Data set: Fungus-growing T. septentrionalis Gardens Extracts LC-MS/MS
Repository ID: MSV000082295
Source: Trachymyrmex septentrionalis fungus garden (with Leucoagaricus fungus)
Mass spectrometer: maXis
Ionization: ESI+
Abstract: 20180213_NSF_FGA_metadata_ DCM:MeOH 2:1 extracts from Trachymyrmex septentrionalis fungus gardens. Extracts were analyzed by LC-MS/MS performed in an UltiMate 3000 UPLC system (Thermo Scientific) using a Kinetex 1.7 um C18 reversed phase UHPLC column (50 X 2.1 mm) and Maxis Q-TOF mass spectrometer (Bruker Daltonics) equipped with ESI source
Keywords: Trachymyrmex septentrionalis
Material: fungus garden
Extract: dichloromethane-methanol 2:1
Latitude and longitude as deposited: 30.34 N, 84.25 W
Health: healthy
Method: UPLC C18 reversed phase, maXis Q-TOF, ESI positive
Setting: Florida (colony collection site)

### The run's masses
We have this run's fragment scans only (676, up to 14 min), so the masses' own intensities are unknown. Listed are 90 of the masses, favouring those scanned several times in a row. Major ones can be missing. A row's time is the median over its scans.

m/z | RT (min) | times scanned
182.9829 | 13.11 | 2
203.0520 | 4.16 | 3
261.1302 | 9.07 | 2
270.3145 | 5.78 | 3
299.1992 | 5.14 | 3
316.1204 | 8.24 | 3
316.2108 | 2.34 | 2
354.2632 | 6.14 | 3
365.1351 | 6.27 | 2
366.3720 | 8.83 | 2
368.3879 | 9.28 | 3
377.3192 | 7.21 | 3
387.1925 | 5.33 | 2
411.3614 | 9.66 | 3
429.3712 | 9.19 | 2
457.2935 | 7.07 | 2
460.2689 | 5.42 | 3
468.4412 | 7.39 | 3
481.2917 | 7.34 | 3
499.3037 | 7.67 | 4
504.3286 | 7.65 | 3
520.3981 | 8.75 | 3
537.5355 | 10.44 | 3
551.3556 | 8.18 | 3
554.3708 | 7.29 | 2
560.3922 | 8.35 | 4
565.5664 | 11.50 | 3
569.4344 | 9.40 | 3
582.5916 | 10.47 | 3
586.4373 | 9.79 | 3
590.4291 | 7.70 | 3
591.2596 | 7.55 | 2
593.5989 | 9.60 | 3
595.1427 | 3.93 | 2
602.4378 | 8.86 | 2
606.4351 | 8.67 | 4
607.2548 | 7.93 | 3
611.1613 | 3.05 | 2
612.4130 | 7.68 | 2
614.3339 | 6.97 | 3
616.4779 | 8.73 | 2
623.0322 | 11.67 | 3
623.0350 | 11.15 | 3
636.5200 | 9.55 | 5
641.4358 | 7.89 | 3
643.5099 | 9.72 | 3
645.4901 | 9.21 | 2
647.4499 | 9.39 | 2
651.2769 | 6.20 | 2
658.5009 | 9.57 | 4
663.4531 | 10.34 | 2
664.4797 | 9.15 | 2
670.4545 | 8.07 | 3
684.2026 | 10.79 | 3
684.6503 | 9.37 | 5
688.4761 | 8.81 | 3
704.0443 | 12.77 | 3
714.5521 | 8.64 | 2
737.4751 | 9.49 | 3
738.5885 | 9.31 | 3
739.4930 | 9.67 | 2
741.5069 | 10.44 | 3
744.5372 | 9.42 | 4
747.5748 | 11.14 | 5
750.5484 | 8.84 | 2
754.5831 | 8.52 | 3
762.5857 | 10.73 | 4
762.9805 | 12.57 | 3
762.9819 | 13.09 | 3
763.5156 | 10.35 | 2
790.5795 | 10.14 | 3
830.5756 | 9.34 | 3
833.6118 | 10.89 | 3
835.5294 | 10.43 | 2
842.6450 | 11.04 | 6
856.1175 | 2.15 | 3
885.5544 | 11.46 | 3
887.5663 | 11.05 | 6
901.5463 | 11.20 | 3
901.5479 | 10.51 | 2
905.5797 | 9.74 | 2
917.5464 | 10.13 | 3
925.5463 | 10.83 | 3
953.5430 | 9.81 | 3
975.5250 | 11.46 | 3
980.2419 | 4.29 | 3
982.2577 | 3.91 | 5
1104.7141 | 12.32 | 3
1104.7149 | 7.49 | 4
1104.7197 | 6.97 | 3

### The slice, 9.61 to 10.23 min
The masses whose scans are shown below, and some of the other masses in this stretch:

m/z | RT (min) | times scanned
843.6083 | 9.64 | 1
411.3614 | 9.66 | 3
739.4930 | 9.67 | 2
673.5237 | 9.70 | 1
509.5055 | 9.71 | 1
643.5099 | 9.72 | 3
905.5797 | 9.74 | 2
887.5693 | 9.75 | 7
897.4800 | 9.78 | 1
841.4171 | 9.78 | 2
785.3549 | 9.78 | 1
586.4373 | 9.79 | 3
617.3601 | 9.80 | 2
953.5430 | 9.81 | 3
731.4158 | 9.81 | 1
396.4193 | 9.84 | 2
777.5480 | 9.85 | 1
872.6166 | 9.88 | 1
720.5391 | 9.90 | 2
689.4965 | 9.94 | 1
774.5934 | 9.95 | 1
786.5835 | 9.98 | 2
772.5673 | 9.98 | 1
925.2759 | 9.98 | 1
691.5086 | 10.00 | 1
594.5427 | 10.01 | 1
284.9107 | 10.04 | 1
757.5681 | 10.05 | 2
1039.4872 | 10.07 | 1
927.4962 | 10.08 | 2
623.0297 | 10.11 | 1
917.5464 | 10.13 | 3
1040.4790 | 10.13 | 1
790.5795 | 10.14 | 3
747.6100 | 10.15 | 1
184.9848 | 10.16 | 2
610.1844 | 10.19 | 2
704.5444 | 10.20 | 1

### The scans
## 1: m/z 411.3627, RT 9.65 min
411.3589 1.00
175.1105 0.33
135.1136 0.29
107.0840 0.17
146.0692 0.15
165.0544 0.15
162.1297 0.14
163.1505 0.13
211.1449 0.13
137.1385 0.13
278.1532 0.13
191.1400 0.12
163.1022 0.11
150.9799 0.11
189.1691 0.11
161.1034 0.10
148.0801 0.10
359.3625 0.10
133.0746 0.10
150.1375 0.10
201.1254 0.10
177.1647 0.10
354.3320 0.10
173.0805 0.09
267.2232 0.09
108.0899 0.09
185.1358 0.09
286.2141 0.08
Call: Ion formula C29H47O+; adduct and structure open. This scan alone may not settle the call. Some main peaks are unassigned, so the spectrum may be mixed.

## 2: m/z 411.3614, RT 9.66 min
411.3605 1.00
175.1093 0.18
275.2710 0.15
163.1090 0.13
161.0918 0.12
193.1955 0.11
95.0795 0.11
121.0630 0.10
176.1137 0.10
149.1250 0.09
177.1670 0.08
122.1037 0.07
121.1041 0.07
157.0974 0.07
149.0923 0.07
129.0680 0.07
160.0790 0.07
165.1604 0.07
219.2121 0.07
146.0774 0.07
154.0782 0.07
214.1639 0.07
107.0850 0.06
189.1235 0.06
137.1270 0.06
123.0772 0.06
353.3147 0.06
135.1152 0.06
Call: Ion formula C29H47O+; adduct and structure open. This scan alone may not settle the call.

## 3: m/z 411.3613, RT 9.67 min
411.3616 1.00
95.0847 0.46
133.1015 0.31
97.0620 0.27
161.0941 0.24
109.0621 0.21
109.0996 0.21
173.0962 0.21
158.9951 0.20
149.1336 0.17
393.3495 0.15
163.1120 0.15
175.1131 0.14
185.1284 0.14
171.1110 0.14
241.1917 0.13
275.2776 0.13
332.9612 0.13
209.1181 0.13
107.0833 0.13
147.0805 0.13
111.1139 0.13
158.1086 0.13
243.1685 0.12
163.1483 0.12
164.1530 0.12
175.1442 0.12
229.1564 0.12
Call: Tentative composition C29H47O+. Some main peaks are unassigned, so the spectrum may be mixed.

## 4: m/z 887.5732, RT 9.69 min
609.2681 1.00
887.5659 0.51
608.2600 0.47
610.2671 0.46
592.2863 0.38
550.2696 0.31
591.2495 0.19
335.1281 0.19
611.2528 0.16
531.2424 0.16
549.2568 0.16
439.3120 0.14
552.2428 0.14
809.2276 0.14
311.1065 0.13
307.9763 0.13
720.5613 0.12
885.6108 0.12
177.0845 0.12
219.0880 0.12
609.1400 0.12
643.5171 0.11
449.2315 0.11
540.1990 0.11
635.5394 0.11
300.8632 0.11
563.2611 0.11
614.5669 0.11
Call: Tentative composition C55H75N4O6+. This scan alone may not settle the call.
Peak assignments:
  311.1065 C22H15O2+
  439.3120 C31H39N2+
  531.2424 C33H31N4O3+
  540.1990 C30H28N4O6+•
  550.2696 C34H36N3O4+
  552.2428 C34H34NO6+
  591.2495 C36H35N2O6+
  592.2863 C38H40O6+•
  608.2600 C35H36N4O6+•
  609.2681 C35H37N4O6+
  887.5659 precursor
Structure candidates for C55H74N4O6 [M+H]+, most likely first:
  Bacteriochlorophyll B, CC=C1c2cc3[nH]c4c(c3C)C(=O)C(C(=O)OC)c4c3nc(cc4[nH]c(cc(n2)C1C)c(C(C)=O)c4C)C(C)C3CCC(=O)OCC=C(C)CCCC(C)CCCC(C)CCCC(C)C (0.09)
  C=Cc1c2[nH]c(c1C)C=C1NC(=C3c4[nH]c(c(C)c4C(=O)C3C(=O)OC)C=c3[nH]c(c(C=O)c3CC)=C2)C(CCC(=O)OCC=C(C)CCCC(C)CCCC(C)CCCC(C)C)C1C (0.04)
  not listed (0.87)

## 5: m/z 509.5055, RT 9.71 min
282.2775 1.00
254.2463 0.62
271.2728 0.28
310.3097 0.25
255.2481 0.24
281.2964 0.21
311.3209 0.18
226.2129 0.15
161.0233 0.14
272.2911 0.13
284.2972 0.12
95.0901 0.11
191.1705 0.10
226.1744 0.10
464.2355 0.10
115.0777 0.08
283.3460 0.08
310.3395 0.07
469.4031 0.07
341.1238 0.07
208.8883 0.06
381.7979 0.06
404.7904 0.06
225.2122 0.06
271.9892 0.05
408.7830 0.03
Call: [M+H]+ of C32H64N2O2; a weak lead is N-[2-(tetradecanoylamino)ethyl]hexadecanamide, CCCCCCCCCCCCCCCC(=O)NCCNC(=O)CCCCCCCCCCCCC or something close to it. This scan alone may not settle the call.
Peak assignments:
  254.2463 C16H32NO+
  271.2728 C16H35N2O+
  281.2964 C18H37N2+
  282.2775 C18H36NO+
  284.2972 C18H38NO+
  310.3097 C20H40NO+

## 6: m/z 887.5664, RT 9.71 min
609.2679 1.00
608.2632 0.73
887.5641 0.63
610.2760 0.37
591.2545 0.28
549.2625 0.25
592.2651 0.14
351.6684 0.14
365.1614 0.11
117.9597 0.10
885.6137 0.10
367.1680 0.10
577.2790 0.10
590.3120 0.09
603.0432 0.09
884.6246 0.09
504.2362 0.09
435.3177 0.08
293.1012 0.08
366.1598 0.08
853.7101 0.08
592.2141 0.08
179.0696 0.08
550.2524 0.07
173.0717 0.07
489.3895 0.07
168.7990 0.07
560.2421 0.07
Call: Tentative composition C55H75N4O6+. Class: Tetrapyrroles and derivatives.
Peak assignments:
  173.0717 C10H9N2O+
  179.0696 C10H11O3+
  365.1614 C20H21N4O3+
  366.1598 C24H20N3O+
  435.3177 C20H43N4O6+
  489.3895 C26H53N2O6+
  504.2362 C30H34NO6+
  549.2625 C36H37O5+
  560.2421 C36H34NO5+
  577.2790 C35H37N4O4+
  592.2651 C37H38NO6+
  608.2632 C35H36N4O6+•
  609.2679 C35H37N4O6+
  610.2760 C35H38N4O6+•
  887.5641 precursor
Structure candidates for C55H74N4O6 [M+H]+, most likely first:
  Bacteriochlorophyll B, CC=C1c2cc3[nH]c4c(c3C)C(=O)C(C(=O)OC)c4c3nc(cc4[nH]c(cc(n2)C1C)c(C(C)=O)c4C)C(C)C3CCC(=O)OCC=C(C)CCCC(C)CCCC(C)CCCC(C)C (0.15)
  C=Cc1c2[nH]c(c1C)C=C1NC(=C3c4[nH]c(c(C)c4C(=O)C3C(=O)OC)C=c3[nH]c(c(C=O)c3CC)=C2)C(CCC(=O)OCC=C(C)CCCC(C)CCCC(C)CCCC(C)C)C1C (0.07)
  C=Cc1c(C)c2[nH]c1=Cc1[nH]c(c(CC)c1C=O)C=c1[nH]c3c(c1C)C(O)=C(C(=O)OC)C=3C1N=C(C=2)C(C)C1CCC(=O)OCC=C(C)CCCC(C)CCCC(C)CCCC(C)C (0.03)
  not listed (0.75)

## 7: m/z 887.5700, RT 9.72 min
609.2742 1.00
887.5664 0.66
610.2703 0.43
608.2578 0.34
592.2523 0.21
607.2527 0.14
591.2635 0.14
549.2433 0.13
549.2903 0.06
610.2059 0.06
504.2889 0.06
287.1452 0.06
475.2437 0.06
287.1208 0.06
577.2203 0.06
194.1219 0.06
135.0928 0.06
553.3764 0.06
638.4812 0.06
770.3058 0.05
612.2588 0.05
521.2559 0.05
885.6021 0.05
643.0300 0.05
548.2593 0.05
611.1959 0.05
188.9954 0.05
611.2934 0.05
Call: Tentative composition C55H75N4O6+. Class: Tetrapyrroles and derivatives.
Peak assignments:
  135.0928 C8H11N2+
  287.1452 C21H19O+
  475.2437 C37H31+
  521.2559 C32H33N4O3+
  548.2593 C34H34N3O4+
  549.2903 C34H37N4O3+
  591.2635 C35H35N4O5+
  607.2527 C35H35N4O6+
  609.2742 C35H37N4O6+
  887.5664 precursor
Structure candidates for C55H74N4O6 [M+H]+, most likely first:
  Bacteriochlorophyll B, CC=C1c2cc3[nH]c4c(c3C)C(=O)C(C(=O)OC)c4c3nc(cc4[nH]c(cc(n2)C1C)c(C(C)=O)c4C)C(C)C3CCC(=O)OCC=C(C)CCCC(C)CCCC(C)CCCC(C)C (0.18)
  C=Cc1c(=CO)c2cc3nc(c4c5nc(cc6[nH]c(cc1[nH]2)c(C)c6CC)=C(C)C5=C(O)C4C(=O)OC)C(CCC(=O)OCC=C(C)CCCC(C)CCCC(C)CCCC(C)C)C3C (0.04)
  C=Cc1c2[nH]c(c1C)C=C1NC(=C3c4[nH]c(c(C)c4C(=O)C3C(=O)OC)C=c3[nH]c(c(C=O)c3CC)=C2)C(CCC(=O)OCC=C(C)CCCC(C)CCCC(C)CCCC(C)C)C1C (0.04)
  not listed (0.74)

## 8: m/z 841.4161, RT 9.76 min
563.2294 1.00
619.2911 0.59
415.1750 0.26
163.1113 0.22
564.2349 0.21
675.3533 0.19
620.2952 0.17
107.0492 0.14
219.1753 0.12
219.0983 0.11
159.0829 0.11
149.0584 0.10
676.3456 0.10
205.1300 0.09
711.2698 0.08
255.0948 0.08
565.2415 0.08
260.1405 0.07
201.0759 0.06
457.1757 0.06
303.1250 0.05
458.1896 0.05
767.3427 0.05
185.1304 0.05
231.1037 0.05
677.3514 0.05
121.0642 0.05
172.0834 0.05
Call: Tentatively CC(C)(C)c1cc(CCC(=O)OCC(COC(=O)CCc2ccc(O)cc2)(COC(=O)CCc2ccc(O)cc2)COC(=O)CCc2ccc(O)cc2)cc(C(C)(C)C)c1O (C49H60O12, [M+H]+). Class: Carboxylic acids and derivatives.
Peak assignments:
  107.0492 C7H7O+
  121.0642 C8H9O+
  163.1113 C11H15O+
  201.0759 C9H13O5+
  219.1753 C15H23O+
  303.1250 C17H19O5+
  415.1750 C23H27O7+
  563.2294 C32H35O9+
  565.2415 C32H37O9+
  619.2911 C36H43O9+
  675.3533 C40H51O9+
  767.3427 C45H51O11+ loss of C4H10O
Structure candidates for C49H60O12 [M+H]+, most likely first:
  CC(C)(C)c1cc(CCC(=O)OCC(COC(=O)CCc2ccc(O)cc2)(COC(=O)CCc2ccc(O)cc2)COC(=O)CCc2ccc(O)cc2)cc(C(C)(C)C)c1O (0.61)
  not listed (0.39)

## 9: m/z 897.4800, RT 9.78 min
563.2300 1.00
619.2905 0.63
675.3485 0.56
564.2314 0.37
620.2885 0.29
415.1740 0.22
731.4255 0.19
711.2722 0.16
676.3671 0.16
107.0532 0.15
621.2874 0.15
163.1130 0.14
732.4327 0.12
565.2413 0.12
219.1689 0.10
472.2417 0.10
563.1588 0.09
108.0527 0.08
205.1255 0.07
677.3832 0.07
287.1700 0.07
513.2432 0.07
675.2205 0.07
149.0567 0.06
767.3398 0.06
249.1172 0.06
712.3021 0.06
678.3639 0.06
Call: Tentative composition C53H69O12+.
Peak assignments:
  163.1130 C11H15O+
  415.1740 C23H27O7+
  472.2417 C34H32O2+•
  513.2432 C36H33O3+
  563.1588 C30H27O11+
  563.2300 C32H35O9+
  565.2413 C32H37O9+
  619.2905 C36H43O9+
  675.3485 C40H51O9+
  677.3832 C44H53O6+
  731.4255 C48H59O6+
  767.3398 C45H51O11+
Structure candidates for C53H68O12 [M+H]+, most likely first:
  CC(C)(C)c1cc(CCC(=O)OCC(COC(=O)CCc2ccc(O)cc2)(COC(=O)CCc2ccc(O)cc2)COC(=O)CCc2cc(C(C)(C)C)c(O)c(C(C)(C)C)c2)ccc1O (in silico) (0.14)
  not listed (0.86)

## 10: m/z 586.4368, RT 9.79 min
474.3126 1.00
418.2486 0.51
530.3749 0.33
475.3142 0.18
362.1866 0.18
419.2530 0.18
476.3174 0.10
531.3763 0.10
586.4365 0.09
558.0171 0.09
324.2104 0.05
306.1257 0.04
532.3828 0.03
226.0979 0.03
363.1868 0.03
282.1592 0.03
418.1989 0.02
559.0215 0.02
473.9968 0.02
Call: Likely formula C36H60NO3P ([M+H]+, ion C36H61NO3P+). Class: Benzene and substituted derivatives.
Peak assignments:
  362.1866 C20H29NO3P+
  418.2486 C24H37NO3P+
  474.3126 C28H45NO3P+
  530.3749 C32H53NO3P+ loss of C4H8
  586.4365 precursor
Structure candidates for C36H60NO3P [M+H]+, most likely first:
  CCCCN(CCCC)P(=O)(Oc1ccc(C(C)(C)C)cc1C(C)(C)C)Oc1ccc(C(C)(C)C)cc1C(C)(C)C (in silico) (0.11)
  CC(C)(C)c1cc(C(C)(C)C)c(OP(N)(=O)Oc2c(C(C)(C)C)cc(C(C)(C)C)cc2C(C)(C)C)c(C(C)(C)C)c1 (in silico) (0.03)
  not listed (0.86)

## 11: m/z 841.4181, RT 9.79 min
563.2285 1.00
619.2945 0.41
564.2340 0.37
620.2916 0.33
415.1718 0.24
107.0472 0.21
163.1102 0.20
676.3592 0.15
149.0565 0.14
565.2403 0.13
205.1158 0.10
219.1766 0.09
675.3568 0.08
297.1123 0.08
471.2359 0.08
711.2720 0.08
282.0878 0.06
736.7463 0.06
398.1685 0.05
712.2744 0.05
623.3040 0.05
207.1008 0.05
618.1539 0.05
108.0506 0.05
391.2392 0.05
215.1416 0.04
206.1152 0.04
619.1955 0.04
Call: Tentative composition C49H61O12+. This scan alone may not settle the call.
Peak assignments:
  207.1008 C12H15O3+
  215.1416 C15H19O+
  297.1123 C18H17O4+
  415.1718 C30H23O2+
  563.2285 C32H35O9+
  619.2945 C36H43O9+
  675.3568 C40H51O9+
Structure candidates for C49H60O12 [M+H]+, most likely first:
  CC(C)(C)c1cc(CCC(=O)OCC(COC(=O)CCc2ccc(O)cc2)(COC(=O)CCc2ccc(O)cc2)COC(=O)CCc2ccc(O)cc2)cc(C(C)(C)C)c1O (0.14)
  not listed (0.86)

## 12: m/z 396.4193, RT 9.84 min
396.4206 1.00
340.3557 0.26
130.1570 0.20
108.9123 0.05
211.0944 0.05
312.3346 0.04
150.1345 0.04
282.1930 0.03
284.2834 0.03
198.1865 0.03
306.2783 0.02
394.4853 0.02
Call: Tentative composition C26H54NO+.

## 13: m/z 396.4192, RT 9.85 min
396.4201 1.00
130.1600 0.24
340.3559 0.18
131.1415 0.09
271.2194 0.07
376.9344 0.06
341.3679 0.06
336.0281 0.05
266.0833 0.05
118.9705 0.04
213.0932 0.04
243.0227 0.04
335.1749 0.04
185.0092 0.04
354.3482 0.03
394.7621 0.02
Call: Tentative composition C26H54NO+.

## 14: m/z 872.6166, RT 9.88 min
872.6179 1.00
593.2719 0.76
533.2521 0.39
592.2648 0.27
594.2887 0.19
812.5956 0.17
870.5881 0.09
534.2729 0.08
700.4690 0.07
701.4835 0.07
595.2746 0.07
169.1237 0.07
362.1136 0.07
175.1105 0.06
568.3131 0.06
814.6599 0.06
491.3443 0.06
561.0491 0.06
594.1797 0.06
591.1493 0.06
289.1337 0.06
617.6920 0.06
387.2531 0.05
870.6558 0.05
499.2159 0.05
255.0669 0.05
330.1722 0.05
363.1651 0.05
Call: Mass differences fit C2H4O2 to 812.5956. Fragments with one fitting formula: 169.1237 C10H17O2+.

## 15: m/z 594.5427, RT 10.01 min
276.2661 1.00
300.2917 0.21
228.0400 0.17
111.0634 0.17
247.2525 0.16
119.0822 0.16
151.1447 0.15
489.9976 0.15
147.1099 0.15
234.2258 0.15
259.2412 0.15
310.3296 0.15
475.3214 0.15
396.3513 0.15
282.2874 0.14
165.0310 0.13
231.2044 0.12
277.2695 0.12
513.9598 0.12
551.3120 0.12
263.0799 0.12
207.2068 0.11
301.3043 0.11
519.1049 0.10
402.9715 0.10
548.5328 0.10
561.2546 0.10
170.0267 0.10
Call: Tentative composition C37H72NO4+. Some main peaks are unassigned, so the spectrum may be mixed.

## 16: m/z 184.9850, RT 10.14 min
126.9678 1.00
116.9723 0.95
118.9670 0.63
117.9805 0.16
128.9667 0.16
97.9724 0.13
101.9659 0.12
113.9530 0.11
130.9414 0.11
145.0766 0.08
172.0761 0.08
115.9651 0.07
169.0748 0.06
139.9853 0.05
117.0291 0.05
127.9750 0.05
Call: Likely inorganic or metal-containing ion.

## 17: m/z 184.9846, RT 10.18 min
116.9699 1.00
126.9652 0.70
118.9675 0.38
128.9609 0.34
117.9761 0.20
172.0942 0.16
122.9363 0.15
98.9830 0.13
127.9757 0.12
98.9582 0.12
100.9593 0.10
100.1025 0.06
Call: Likely inorganic or metal-containing ion.

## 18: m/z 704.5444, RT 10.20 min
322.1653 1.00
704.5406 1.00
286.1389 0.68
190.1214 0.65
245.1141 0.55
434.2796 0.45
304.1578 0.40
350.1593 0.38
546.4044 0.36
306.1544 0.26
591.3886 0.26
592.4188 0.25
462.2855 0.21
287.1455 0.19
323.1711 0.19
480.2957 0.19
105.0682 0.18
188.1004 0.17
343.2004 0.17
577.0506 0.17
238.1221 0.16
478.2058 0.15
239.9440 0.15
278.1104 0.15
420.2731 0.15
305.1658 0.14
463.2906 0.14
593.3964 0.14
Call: Tentative composition C42H74NO7+. This scan alone may not settle the call.

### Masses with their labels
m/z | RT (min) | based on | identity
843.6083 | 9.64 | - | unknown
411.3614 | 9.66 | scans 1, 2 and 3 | probably C29H47O+ (the spectrum may be mixed)
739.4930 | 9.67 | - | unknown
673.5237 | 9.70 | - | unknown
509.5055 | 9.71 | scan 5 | tentatively N-[2-(tetradecanoylamino)ethyl]hexadecanamide or an isomer, C32H64N2O2 [M+H]+, usually a lab contaminant
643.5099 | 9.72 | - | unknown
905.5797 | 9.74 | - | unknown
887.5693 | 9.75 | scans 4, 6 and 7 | tentatively C55H75N4O6+
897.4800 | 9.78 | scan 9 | tentatively C53H69O12+
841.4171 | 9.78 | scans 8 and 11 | tentatively CC(C)(C)c1cc(CCC(=O)OCC(COC(=O)CCc2ccc(O)cc2)(COC(=O)CCc2ccc(O)cc2)COC(=O)CCc2ccc(O)cc2)cc(C(C)(C)C)c1O, C49H60O12 [M+H]+, usually a lab contaminant
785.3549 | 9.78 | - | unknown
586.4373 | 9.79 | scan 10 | probably C36H60NO3P [M+H]+
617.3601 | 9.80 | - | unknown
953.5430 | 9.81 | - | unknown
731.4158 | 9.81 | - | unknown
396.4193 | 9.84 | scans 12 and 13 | tentatively C26H54NO+
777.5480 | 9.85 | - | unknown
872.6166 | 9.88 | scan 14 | unknown
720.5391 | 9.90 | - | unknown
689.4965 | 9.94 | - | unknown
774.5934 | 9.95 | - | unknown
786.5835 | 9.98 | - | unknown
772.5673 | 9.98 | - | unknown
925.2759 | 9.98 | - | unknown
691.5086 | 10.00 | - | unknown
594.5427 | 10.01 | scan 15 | tentatively C37H72NO4+ (the spectrum may be mixed)
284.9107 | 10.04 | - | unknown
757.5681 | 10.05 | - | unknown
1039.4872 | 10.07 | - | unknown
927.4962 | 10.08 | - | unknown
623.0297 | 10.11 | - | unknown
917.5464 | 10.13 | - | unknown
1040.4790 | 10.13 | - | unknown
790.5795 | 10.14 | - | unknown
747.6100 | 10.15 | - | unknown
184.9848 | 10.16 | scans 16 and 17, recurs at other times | probably an inorganic or metal-containing ion (perhaps background, or a peak's tail)
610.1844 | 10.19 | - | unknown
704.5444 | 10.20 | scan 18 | tentatively C42H74NO7+